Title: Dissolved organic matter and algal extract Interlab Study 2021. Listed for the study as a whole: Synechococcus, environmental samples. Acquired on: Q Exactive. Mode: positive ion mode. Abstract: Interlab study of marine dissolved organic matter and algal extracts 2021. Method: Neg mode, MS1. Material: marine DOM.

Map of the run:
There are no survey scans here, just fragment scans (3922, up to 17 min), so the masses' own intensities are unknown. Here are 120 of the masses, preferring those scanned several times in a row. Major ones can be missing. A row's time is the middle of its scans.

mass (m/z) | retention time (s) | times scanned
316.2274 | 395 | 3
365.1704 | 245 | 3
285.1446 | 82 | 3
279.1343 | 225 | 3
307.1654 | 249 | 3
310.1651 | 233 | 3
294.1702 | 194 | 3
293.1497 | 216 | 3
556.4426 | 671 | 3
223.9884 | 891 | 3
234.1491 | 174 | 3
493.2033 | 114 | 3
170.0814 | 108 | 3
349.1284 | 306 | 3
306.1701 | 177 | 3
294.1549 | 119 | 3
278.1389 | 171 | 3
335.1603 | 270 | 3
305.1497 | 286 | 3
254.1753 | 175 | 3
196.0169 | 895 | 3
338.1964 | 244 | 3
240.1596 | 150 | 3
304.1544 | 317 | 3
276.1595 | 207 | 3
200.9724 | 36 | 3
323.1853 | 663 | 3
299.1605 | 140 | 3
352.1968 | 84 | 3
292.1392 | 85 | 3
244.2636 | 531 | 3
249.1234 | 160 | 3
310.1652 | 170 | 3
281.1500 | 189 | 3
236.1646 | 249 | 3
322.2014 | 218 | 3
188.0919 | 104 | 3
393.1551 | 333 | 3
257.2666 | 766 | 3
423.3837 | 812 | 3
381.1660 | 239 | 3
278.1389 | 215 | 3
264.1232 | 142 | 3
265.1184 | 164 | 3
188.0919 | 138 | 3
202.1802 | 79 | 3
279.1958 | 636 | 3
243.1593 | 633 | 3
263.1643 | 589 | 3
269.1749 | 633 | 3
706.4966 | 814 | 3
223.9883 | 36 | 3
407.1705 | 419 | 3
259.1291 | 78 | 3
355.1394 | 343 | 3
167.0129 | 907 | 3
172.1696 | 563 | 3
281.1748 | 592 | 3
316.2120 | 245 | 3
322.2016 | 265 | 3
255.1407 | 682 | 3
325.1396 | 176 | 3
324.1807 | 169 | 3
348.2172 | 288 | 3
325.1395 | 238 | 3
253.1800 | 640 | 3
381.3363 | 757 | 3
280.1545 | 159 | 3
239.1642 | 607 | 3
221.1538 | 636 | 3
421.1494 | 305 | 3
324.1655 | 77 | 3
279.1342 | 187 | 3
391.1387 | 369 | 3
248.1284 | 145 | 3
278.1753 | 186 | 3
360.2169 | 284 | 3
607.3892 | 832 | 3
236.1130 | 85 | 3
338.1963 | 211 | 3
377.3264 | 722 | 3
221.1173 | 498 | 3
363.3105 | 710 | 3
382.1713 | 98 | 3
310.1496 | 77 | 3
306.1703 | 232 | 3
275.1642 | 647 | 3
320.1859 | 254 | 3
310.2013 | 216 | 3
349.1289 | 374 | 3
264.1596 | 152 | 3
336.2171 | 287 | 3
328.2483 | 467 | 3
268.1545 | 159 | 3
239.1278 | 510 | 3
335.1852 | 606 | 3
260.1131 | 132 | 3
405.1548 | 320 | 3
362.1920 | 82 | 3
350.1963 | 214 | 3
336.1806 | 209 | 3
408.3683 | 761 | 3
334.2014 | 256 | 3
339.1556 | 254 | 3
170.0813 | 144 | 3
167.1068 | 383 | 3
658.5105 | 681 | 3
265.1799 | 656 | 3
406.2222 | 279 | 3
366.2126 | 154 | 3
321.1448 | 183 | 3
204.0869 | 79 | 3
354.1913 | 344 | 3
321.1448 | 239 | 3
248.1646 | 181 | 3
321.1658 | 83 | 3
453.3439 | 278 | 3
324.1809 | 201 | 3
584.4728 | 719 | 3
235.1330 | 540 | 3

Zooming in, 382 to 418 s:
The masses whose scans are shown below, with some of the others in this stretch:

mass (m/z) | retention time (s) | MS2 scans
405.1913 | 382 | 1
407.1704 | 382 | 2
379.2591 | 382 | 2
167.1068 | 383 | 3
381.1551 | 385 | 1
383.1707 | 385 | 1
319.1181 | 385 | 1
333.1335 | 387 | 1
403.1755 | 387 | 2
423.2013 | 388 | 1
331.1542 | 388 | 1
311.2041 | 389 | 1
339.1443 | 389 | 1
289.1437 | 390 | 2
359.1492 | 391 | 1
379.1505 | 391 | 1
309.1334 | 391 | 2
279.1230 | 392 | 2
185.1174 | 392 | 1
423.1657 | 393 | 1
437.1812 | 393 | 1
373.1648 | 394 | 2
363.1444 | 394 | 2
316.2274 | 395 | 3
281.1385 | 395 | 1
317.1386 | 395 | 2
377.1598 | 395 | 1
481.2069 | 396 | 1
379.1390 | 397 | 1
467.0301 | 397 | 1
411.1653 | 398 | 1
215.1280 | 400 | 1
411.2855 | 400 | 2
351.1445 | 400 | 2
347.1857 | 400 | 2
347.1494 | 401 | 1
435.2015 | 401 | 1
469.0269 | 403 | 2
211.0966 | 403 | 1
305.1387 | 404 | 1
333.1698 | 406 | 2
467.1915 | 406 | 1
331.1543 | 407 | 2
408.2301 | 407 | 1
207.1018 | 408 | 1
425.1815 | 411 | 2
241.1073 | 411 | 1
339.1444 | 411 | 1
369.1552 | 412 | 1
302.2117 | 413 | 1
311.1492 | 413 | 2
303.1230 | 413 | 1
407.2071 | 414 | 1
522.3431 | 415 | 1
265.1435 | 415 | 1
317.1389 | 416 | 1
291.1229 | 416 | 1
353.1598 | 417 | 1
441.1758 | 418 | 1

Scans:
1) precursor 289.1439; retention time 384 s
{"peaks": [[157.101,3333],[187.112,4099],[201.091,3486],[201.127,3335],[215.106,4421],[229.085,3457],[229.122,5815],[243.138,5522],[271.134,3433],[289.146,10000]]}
Ion formula C17H21O4+; adduct and structure open. (p = 1.00).
Peak formulas, by exact mass:
- 157.101 C12H13+
- 187.112 C13H15O+
- 201.091 C13H13O2+ (loss of C4H8O2)
- 201.127 C14H17O+ (loss of C3H4O3)
- 215.106 C14H15O2+ (loss of C3H6O2)
- 229.122 C15H17O2+ (loss of C2H4O2)
- 271.134 C17H19O3+ (loss of H2O)
- 289.146 precursor

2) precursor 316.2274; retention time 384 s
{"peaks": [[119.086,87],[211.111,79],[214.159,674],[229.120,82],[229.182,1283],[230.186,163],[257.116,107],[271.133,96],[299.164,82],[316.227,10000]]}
Ion formula C20H30NO2+; adduct and structure open. (p = 0.91).
Peak formulas, by exact mass:
- 119.086 C9H11+
- 214.159 C15H20N+
- 229.182 C16H23N+•
- 316.227 precursor

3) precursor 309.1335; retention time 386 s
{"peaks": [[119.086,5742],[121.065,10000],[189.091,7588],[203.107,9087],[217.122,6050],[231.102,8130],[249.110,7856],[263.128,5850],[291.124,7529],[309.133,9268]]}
C16H21O6+; most likely C16H20O6 as [M+H]+. No structure assigned. (p = 0.83).
Peak formulas, by exact mass:
- 119.086 C9H11+
- 121.065 C8H9O+
- 189.091 C12H13O2+
- 203.107 C13H15O2+
- 217.122 C14H17O2+ (loss of C2H4O4)
- 231.102 C14H15O3+ (loss of C2H6O3)
- 291.124 C16H19O5+ (loss of H2O)
- 309.133 precursor

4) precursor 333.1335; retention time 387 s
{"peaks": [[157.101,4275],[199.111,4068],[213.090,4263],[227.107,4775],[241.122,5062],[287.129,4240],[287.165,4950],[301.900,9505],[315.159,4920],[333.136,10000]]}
Ion formula C18H21O6+; adduct and structure open. May be an in-source fragment. (p = 0.98).
Peak formulas, by exact mass:
- 157.101 C12H13+
- 227.107 C15H15O2+
- 241.122 C16H17O2+ (loss of C2H4O4)
- 287.129 C17H19O4+ (loss of CH2O2)
- 333.136 precursor

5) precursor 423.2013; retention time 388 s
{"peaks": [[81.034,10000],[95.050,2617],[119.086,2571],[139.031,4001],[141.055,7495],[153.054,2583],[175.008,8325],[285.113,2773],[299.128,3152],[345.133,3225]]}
C22H31O8+; most likely C22H30O8 as [M+H]+. No structure assigned. (p = 0.80).
Peak formulas, by exact mass:
- 81.034 C5H5O+
- 95.050 C6H7O+
- 119.086 C9H11+
- 141.055 C7H9O3+
- 345.133 C19H21O6+

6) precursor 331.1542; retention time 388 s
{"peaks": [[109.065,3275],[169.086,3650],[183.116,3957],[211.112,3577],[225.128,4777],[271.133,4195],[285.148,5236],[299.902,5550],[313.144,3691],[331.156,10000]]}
C19H23O5+; most likely C19H22O5 as [M+H]+. No structure assigned. (p = 0.83).
Peak formulas, by exact mass:
- 109.065 C7H9O+
- 169.086 C9H13O3+
- 211.112 C15H15O+
- 225.128 C16H17O+
- 271.133 C17H19O3+ (loss of C2H4O2)
- 313.144 C19H21O4+ (loss of H2O)
- 331.156 precursor

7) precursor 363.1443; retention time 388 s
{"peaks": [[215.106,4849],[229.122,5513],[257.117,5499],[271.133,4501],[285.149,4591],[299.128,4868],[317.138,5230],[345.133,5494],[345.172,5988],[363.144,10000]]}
C19H23O7+; most likely C19H22O7 as [M+H]+. No structure assigned. (p = 0.86).
Chance of each structure for C19H22O7 [M+H]+:
- 14% Nagilactone C, CC(C)c1oc(=O)cc2c1C(O)C1OC(=O)C3(C)C(O)C4OC4C2(C)C13
- 4% CC1C(=O)OC2CC34C5OC(=O)C3(OC3OC(=O)C(C)C34C(C)C5C)C21
- 82% other
Peak formulas, by exact mass:
- 229.122 C15H17O2+
- 271.133 C17H19O3+ (loss of C2H4O4)
- 285.149 C18H21O3+ (loss of CH2O4)
- 299.128 C18H19O4+ (loss of CH2O2 + H2O)
- 345.133 C19H21O6+ (loss of H2O)
- 363.144 precursor

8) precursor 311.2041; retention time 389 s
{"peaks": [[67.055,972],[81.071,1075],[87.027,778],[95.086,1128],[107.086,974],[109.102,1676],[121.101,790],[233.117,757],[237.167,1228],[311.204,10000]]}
Small ions: 109.102 C8H13+, 107.086 C8H11+, 95.086 C7H11+, 81.071 C6H9+. No confident formula. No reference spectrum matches.

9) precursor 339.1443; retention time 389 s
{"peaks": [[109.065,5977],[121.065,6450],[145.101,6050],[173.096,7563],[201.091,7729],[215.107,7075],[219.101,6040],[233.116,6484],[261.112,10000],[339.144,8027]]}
C17H23O7+; most likely C17H22O7 as [M+H]+. No structure assigned. (p = 0.94).
Peak formulas, by exact mass:
- 109.065 C7H9O+
- 121.065 C8H9O+
- 145.101 C11H13+
- 173.096 C12H13O+
- 201.091 C13H13O2+
- 215.107 C14H15O2+
- 339.144 precursor

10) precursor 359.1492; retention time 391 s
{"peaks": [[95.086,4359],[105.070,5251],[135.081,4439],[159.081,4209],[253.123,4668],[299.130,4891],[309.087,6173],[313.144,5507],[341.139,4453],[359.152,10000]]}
C20H23O6+; most likely C20H22O6 as [M+H]+. No structure assigned. (p = 0.78).
Peak formulas, by exact mass:
- 95.086 C7H11+
- 105.070 C8H9+
- 135.081 C9H11O+
- 159.081 C11H11O+
- 253.123 C17H17O2+
- 313.144 C19H21O4+ (loss of CH2O2)
- 341.139 C20H21O5+ (loss of H2O)
- 359.152 precursor

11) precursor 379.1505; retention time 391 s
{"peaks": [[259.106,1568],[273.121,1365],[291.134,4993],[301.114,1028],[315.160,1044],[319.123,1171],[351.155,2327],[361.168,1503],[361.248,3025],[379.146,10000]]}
No confident formula. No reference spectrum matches.

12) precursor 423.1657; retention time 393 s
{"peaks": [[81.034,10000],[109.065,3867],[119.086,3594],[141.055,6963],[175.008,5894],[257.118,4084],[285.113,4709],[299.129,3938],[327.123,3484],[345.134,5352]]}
C21H27O9+; most likely C21H26O9 as [M+H]+. No structure assigned. (p = 0.87).
Peak formulas, by exact mass:
- 81.034 C5H5O+
- 109.065 C7H9O+
- 119.086 C9H11+
- 141.055 C7H9O3+
- 257.118 C16H17O3+
- 285.113 C17H17O4+
- 299.129 C18H19O4+
- 327.123 C19H19O5+
- 345.134 C19H21O6+ (loss of C2H6O3)

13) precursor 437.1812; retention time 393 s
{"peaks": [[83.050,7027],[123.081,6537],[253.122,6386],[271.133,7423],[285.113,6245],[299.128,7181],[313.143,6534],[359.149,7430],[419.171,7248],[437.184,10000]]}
C22H29O9+; most likely C22H28O9 as [M+H]+. No structure assigned. (p = 0.71).
Chance of each structure for C22H28O9 [M+H]+:
- 15% COC1C(=O)OC2OC34C(=O)OC5CC(C(C)(C)C)C21C53CC1OC(=O)C(C)C14OC
- 85% other
Peak formulas, by exact mass:
- 83.050 C5H7O+
- 253.122 C17H17O2+
- 271.133 C17H19O3+
- 285.113 C17H17O4+
- 299.128 C18H19O4+
- 359.149 C20H23O6+ (loss of C2H6O3)
- 419.171 C22H27O8+ (loss of H2O)
- 437.184 precursor

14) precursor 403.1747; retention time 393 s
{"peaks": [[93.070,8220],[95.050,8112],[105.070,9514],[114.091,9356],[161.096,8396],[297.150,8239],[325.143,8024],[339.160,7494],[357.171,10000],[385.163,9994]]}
C22H27O7+; most likely C22H26O7 as [M+H]+. No structure assigned. (p = 0.83).
Peak formulas, by exact mass:
- 93.070 C7H9+
- 95.050 C6H7O+
- 105.070 C8H9+
- 161.096 C11H13O+
- 297.150 C19H21O3+
- 339.160 C21H23O4+ (loss of CH2O2 + H2O)
- 357.171 C21H25O5+ (loss of CH2O2)

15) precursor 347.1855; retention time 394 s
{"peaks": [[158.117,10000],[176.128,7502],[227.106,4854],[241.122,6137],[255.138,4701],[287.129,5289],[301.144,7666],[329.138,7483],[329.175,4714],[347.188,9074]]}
Ion formula C20H27O5+; adduct and structure open. (p = 1.00).
Peak formulas, by exact mass:
- 227.106 C15H15O2+
- 241.122 C16H17O2+
- 287.129 C17H19O4+ (loss of C3H8O)
- 301.144 C18H21O4+ (loss of C2H6O)
- 329.175 C20H25O4+ (loss of H2O)
- 347.188 precursor

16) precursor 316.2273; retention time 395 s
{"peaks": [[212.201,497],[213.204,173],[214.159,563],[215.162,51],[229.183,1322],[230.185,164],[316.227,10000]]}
Ion formula C20H30NO2+; adduct and structure open. (p = 0.99).
Peak formulas, by exact mass:
- 212.201 C13H26NO+
- 214.159 C15H20N+
- 229.183 C16H23N+•
- 316.227 precursor

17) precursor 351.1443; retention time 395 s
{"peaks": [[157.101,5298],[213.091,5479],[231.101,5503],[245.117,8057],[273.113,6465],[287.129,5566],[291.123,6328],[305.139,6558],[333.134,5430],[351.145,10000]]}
C18H23O7+; most likely C18H22O7 as [M+H]+. No structure assigned. (p = 0.90).
Peak formulas, by exact mass:
- 157.101 C12H13+
- 245.117 C15H17O3+
- 273.113 C16H17O4+ (loss of C2H6O3)
- 287.129 C17H19O4+ (loss of CH2O2 + H2O)
- 291.123 C16H19O5+ (loss of C2H4O2)
- 305.139 C17H21O5+ (loss of CH2O2)
- 333.134 C18H21O6+ (loss of H2O)
- 351.145 precursor

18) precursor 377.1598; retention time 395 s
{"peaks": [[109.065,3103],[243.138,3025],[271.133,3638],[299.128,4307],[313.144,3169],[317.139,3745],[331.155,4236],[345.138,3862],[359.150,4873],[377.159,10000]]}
C20H25O7+; most likely C20H24O7 as [M+H]+. No structure assigned. (p = 0.83).
Chance of each structure for C20H24O7 [M+H]+:
- 6% Shinjudilactone, CC1=CC(=O)C(O)C2(C)C1CC1OC(=O)CC3C(C)C4(O)C(=O)OCC13C42
- 4% CC1C(=O)OC2CC34C5CC(C(C)(C)C)C36C=COC6OC4(C(=O)O5)C21O
- 3% CC1C(=O)OC2CC34C5CC(C(C)(C)C)C36CC(=O)OC6OC4(C(=O)O5)C21
- 87% other
Peak formulas, by exact mass:
- 109.065 C7H9O+
- 271.133 C17H19O3+
- 299.128 C18H19O4+ (loss of C2H6O3)
- 313.144 C19H21O4+ (loss of CH2O2 + H2O)
- 317.139 C18H21O5+ (loss of C2H4O2)
- 331.155 C19H23O5+ (loss of CH2O2)
- 359.150 C20H23O6+ (loss of H2O)
- 377.159 precursor

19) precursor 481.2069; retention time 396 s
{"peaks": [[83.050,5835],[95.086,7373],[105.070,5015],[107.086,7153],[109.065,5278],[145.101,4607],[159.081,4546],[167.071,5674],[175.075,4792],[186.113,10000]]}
C24H33O10+; most likely C24H32O10 as [M+H]+. No structure assigned. (p = 0.97).
Peak formulas, by exact mass:
- 83.050 C5H7O+
- 95.086 C7H11+
- 105.070 C8H9+
- 107.086 C8H11+
- 109.065 C7H9O+
- 145.101 C11H13+
- 159.081 C11H11O+
- 167.071 C9H11O3+
- 175.075 C11H11O2+

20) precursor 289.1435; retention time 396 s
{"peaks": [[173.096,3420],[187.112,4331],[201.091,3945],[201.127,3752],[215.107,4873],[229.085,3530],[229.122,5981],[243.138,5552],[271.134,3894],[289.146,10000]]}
Ion formula C17H21O4+; adduct and structure open. (p = 1.00).
Peak formulas, by exact mass:
- 173.096 C12H13O+
- 187.112 C13H15O+
- 201.091 C13H13O2+ (loss of C4H8O2)
- 201.127 C14H17O+ (loss of C3H4O3)
- 215.107 C14H15O2+ (loss of C3H6O2)
- 229.122 C15H17O2+ (loss of C2H4O2)
- 271.134 C17H19O3+ (loss of H2O)
- 289.146 precursor

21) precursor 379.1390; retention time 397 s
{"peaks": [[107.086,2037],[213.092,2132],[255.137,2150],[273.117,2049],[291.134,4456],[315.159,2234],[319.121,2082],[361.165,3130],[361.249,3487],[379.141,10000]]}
Tentative composition C19H23O8+. (p = 0.52).
Peak formulas, by exact mass:
- 107.086 C8H11+
- 213.092 C14H13O2+
- 379.141 precursor

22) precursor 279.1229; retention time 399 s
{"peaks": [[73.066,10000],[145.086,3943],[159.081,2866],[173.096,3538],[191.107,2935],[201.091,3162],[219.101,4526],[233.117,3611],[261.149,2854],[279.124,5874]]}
C15H19O5+; most likely C15H18O5 as [M+H]+. No structure assigned. (p = 0.93).
Peak formulas, by exact mass:
- 73.066 C4H9O+
- 145.086 C7H13O3+
- 159.081 C11H11O+
- 173.096 C12H13O+
- 191.107 C12H15O2+ (loss of C3H4O3)
- 201.091 C13H13O2+ (loss of C2H6O3)
- 279.124 precursor

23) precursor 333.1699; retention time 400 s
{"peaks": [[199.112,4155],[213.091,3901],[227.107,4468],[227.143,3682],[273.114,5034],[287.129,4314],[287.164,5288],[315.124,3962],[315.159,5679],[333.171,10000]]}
Ion formula C19H25O5+; adduct and structure open. (p = 1.00).
Peak formulas, by exact mass:
- 199.112 C14H15O+
- 213.091 C14H13O2+
- 227.107 C15H15O2+
- 273.114 C16H17O4+ (loss of C3H8O)
- 287.129 C17H19O4+ (loss of C2H6O)
- 287.164 C18H23O3+ (loss of CH2O2)
- 315.159 C19H23O4+ (loss of H2O)
- 333.171 precursor

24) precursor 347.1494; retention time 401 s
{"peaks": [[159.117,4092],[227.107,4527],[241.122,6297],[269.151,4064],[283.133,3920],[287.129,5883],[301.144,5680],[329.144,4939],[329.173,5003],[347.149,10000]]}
Ion formula C19H23O6+; adduct and structure open. (p = 1.00).
Peak formulas, by exact mass:
- 159.117 C12H15+
- 227.107 C15H15O2+
- 241.122 C16H17O2+
- 283.133 C18H19O3+ (loss of CH2O2 + H2O)
- 287.129 C17H19O4+ (loss of C2H4O2)
- 301.144 C18H21O4+ (loss of CH2O2)
- 347.149 precursor

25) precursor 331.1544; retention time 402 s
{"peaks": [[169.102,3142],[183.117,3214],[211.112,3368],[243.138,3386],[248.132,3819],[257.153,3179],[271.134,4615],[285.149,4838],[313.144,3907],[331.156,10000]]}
Ion formula C19H23O5+; adduct and structure open. (p = 1.00).
Peak formulas, by exact mass:
- 169.102 C13H13+
- 183.117 C14H15+
- 211.112 C15H15O+
- 243.138 C16H19O2+ (loss of C3H4O3)
- 271.134 C17H19O3+ (loss of C2H4O2)
- 285.149 C18H21O3+ (loss of CH2O2)
- 313.144 C19H21O4+ (loss of H2O)
- 331.156 precursor

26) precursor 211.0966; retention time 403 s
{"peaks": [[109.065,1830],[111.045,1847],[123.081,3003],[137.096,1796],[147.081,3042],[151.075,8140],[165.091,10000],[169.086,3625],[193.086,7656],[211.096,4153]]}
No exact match. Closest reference: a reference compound, CC(C(=O)O)=C1CCC2(C)CCC(=O)C(C)C2C1=O ([M+H]+ 265.1434), shifted by -54.0470 (-C4H6). (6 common, 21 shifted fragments) Formula C11H14O4, [M+H]+. The link is tentative.
Peak formulas, by exact mass:
- 109.065 C7H9O+
- 137.096 C9H13O+ (loss of C2H2O3)
- 147.081 C10H11O+ (loss of CH2O2 + H2O)
- 151.075 C9H11O2+ (loss of C2H4O2)
- 165.091 C10H13O2+ (loss of CH2O2)
- 193.086 C11H13O3+ (loss of H2O)
- 211.096 precursor

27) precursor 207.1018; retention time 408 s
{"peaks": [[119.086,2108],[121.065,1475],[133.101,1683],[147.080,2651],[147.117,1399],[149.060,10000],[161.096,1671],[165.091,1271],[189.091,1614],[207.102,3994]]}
Ion formula C12H15O3+; adduct and structure open. (p = 0.99).
Peak formulas, by exact mass:
- 119.086 C9H11+ (loss of C3H4O3)
- 121.065 C8H9O+ (loss of C4H6O2)
- 147.080 C10H11O+ (loss of C2H4O2)
- 149.060 C9H9O2+ (loss of C3H6O)
- 161.096 C11H13O+ (loss of CH2O2)
- 165.091 C10H13O2+ (loss of C2H2O)
- 189.091 C12H13O2+ (loss of H2O)
- 207.102 precursor

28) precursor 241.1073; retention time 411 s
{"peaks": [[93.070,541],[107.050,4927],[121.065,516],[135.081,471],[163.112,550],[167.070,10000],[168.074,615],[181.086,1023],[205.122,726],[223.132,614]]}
C12H17O5+; most likely C12H16O5 as [M+H]+. No structure assigned. (p = 0.85).
Chance of each structure for C12H16O5 [M+H]+:
- 10% methyl 3-[5-(3-methoxy-3-oxopropyl)furan-2-yl]propanoate, COC(=O)CCc1ccc(CCC(=O)OC)o1
- 90% other
Peak formulas, by exact mass:
- 93.070 C7H9+
- 107.050 C7H7O+
- 121.065 C8H9O+
- 135.081 C9H11O+
- 163.112 C11H15O+ (loss of CH2O4)
- 167.070 C9H11O3+ (loss of C3H6O2)
- 181.086 C10H13O3+ (loss of C2H4O2)

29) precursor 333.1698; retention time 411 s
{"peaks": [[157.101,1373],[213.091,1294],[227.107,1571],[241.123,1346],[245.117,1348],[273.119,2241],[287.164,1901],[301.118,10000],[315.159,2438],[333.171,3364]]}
Ion formula C19H25O5+; adduct and structure open. (p = 0.99).
Peak formulas, by exact mass:
- 157.101 C12H13+
- 213.091 C14H13O2+
- 227.107 C15H15O2+
- 241.123 C16H17O2+ (loss of C3H8O3)
- 315.159 C19H23O4+ (loss of H2O)
- 333.171 precursor

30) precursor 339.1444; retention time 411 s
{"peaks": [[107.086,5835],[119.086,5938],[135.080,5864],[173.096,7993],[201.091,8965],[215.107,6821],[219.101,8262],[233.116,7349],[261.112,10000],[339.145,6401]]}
C17H23O7+; most likely C17H22O7 as [M+H]+. No structure assigned. (p = 0.93).
Peak formulas, by exact mass:
- 107.086 C8H11+
- 119.086 C9H11+
- 135.080 C9H11O+
- 173.096 C12H13O+
- 201.091 C13H13O2+
- 215.107 C14H15O2+
- 261.112 C15H17O4+ (loss of C2H6O3)
- 339.145 precursor

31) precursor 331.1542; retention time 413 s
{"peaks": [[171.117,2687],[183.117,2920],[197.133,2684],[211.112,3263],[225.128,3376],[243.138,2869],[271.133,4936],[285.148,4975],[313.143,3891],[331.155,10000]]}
Ion formula C19H23O5+; adduct and structure open. (p = 1.00).
Peak formulas, by exact mass:
- 171.117 C13H15+
- 183.117 C14H15+
- 197.133 C15H17+
- 211.112 C15H15O+
- 225.128 C16H17O+
- 271.133 C17H19O3+ (loss of C2H4O2)
- 331.155 precursor

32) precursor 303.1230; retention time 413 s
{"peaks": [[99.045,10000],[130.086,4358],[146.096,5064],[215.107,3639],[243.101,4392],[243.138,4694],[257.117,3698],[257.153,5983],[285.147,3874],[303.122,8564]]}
Ion formula C17H19O5+; adduct and structure open. (p = 0.97).
Peak formulas, by exact mass:
- 99.045 C5H7O2+
- 215.107 C14H15O2+ (loss of C3H4O3)
- 257.117 C16H17O3+ (loss of CH2O2)
- 303.122 precursor

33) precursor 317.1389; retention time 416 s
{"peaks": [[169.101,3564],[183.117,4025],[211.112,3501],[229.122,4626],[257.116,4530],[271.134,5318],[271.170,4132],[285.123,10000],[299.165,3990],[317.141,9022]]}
Ion formula C18H21O5+; adduct and structure open. (p = 0.95).
Peak formulas, by exact mass:
- 169.101 C13H13+
- 183.117 C14H15+
- 211.112 C15H15O+
- 229.122 C15H17O2+ (loss of C3H4O3)
- 271.134 C17H19O3+ (loss of CH2O2)
- 317.141 precursor

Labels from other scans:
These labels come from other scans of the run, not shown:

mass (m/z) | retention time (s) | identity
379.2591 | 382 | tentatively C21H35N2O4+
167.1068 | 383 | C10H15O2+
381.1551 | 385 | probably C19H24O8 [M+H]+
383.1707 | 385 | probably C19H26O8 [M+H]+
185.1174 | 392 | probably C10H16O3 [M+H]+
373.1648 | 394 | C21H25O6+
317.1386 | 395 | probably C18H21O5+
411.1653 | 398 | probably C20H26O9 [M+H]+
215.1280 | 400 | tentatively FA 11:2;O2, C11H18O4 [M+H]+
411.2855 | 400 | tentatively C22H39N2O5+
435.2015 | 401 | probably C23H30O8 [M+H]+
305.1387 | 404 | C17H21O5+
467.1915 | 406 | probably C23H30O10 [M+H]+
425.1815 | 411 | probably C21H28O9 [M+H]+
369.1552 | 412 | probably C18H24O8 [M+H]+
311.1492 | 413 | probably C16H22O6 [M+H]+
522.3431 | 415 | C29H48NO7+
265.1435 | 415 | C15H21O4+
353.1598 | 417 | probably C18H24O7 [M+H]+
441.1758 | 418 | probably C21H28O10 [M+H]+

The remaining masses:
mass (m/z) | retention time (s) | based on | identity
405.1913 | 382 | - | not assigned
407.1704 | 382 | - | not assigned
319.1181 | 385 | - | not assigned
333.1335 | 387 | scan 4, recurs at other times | probably C18H21O6+ (perhaps background, or a peak's tail)
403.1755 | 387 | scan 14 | probably C22H26O7 [M+H]+
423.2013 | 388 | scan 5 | probably C22H30O8 [M+H]+
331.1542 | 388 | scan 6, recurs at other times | probably C19H22O5 [M+H]+ (perhaps background, or a peak's tail)
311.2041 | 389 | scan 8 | not assigned
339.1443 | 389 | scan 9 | probably C17H22O7 [M+H]+
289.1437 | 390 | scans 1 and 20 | C17H21O4+
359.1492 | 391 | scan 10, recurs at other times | probably C20H22O6 [M+H]+ (perhaps background, or a peak's tail)
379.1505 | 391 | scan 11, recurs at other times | not assigned (perhaps background, or a peak's tail)
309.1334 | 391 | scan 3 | probably C16H20O6 [M+H]+
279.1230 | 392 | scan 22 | probably C15H18O5 [M+H]+
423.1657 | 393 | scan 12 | probably C21H26O9 [M+H]+
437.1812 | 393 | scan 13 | probably C22H28O9 [M+H]+
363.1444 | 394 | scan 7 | probably C19H22O7 [M+H]+
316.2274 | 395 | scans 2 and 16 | C20H30NO2+
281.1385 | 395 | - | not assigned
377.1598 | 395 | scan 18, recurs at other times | probably C20H24O7 [M+H]+ (perhaps background, or a peak's tail)
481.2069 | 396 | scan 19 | probably C24H32O10 [M+H]+
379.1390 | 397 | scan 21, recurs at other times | tentatively C19H23O8+ (perhaps background, or a peak's tail)
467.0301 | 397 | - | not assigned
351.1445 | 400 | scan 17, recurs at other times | probably C18H22O7 [M+H]+ (perhaps background, or a peak's tail)
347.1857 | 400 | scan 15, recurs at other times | C20H27O5+ (perhaps background, or a peak's tail)
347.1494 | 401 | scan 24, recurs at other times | C19H23O6+ (perhaps background, or a peak's tail)
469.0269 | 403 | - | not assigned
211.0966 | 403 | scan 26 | probably C11H14O4 [M+H]+
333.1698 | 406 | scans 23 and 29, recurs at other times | C19H25O5+ (perhaps background, or a peak's tail)
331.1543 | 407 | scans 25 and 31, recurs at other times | C19H23O5+ (perhaps background, or a peak's tail)
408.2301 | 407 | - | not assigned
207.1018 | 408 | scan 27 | C12H15O3+
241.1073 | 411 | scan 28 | probably C12H16O5 [M+H]+
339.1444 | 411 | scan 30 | probably C17H22O7 [M+H]+
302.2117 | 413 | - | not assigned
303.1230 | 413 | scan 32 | C17H19O5+
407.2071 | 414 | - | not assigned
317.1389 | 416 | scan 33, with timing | probably [M+H-2H2O]+ of the molecule that gives 353.1598 (C18H24O7)
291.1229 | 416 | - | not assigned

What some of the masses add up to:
- At 417 s, 2 masses probably come from one molecule, C18H24O7: 353.1598 [M+H]+ and 317.1389 [M+H-2H2O]+.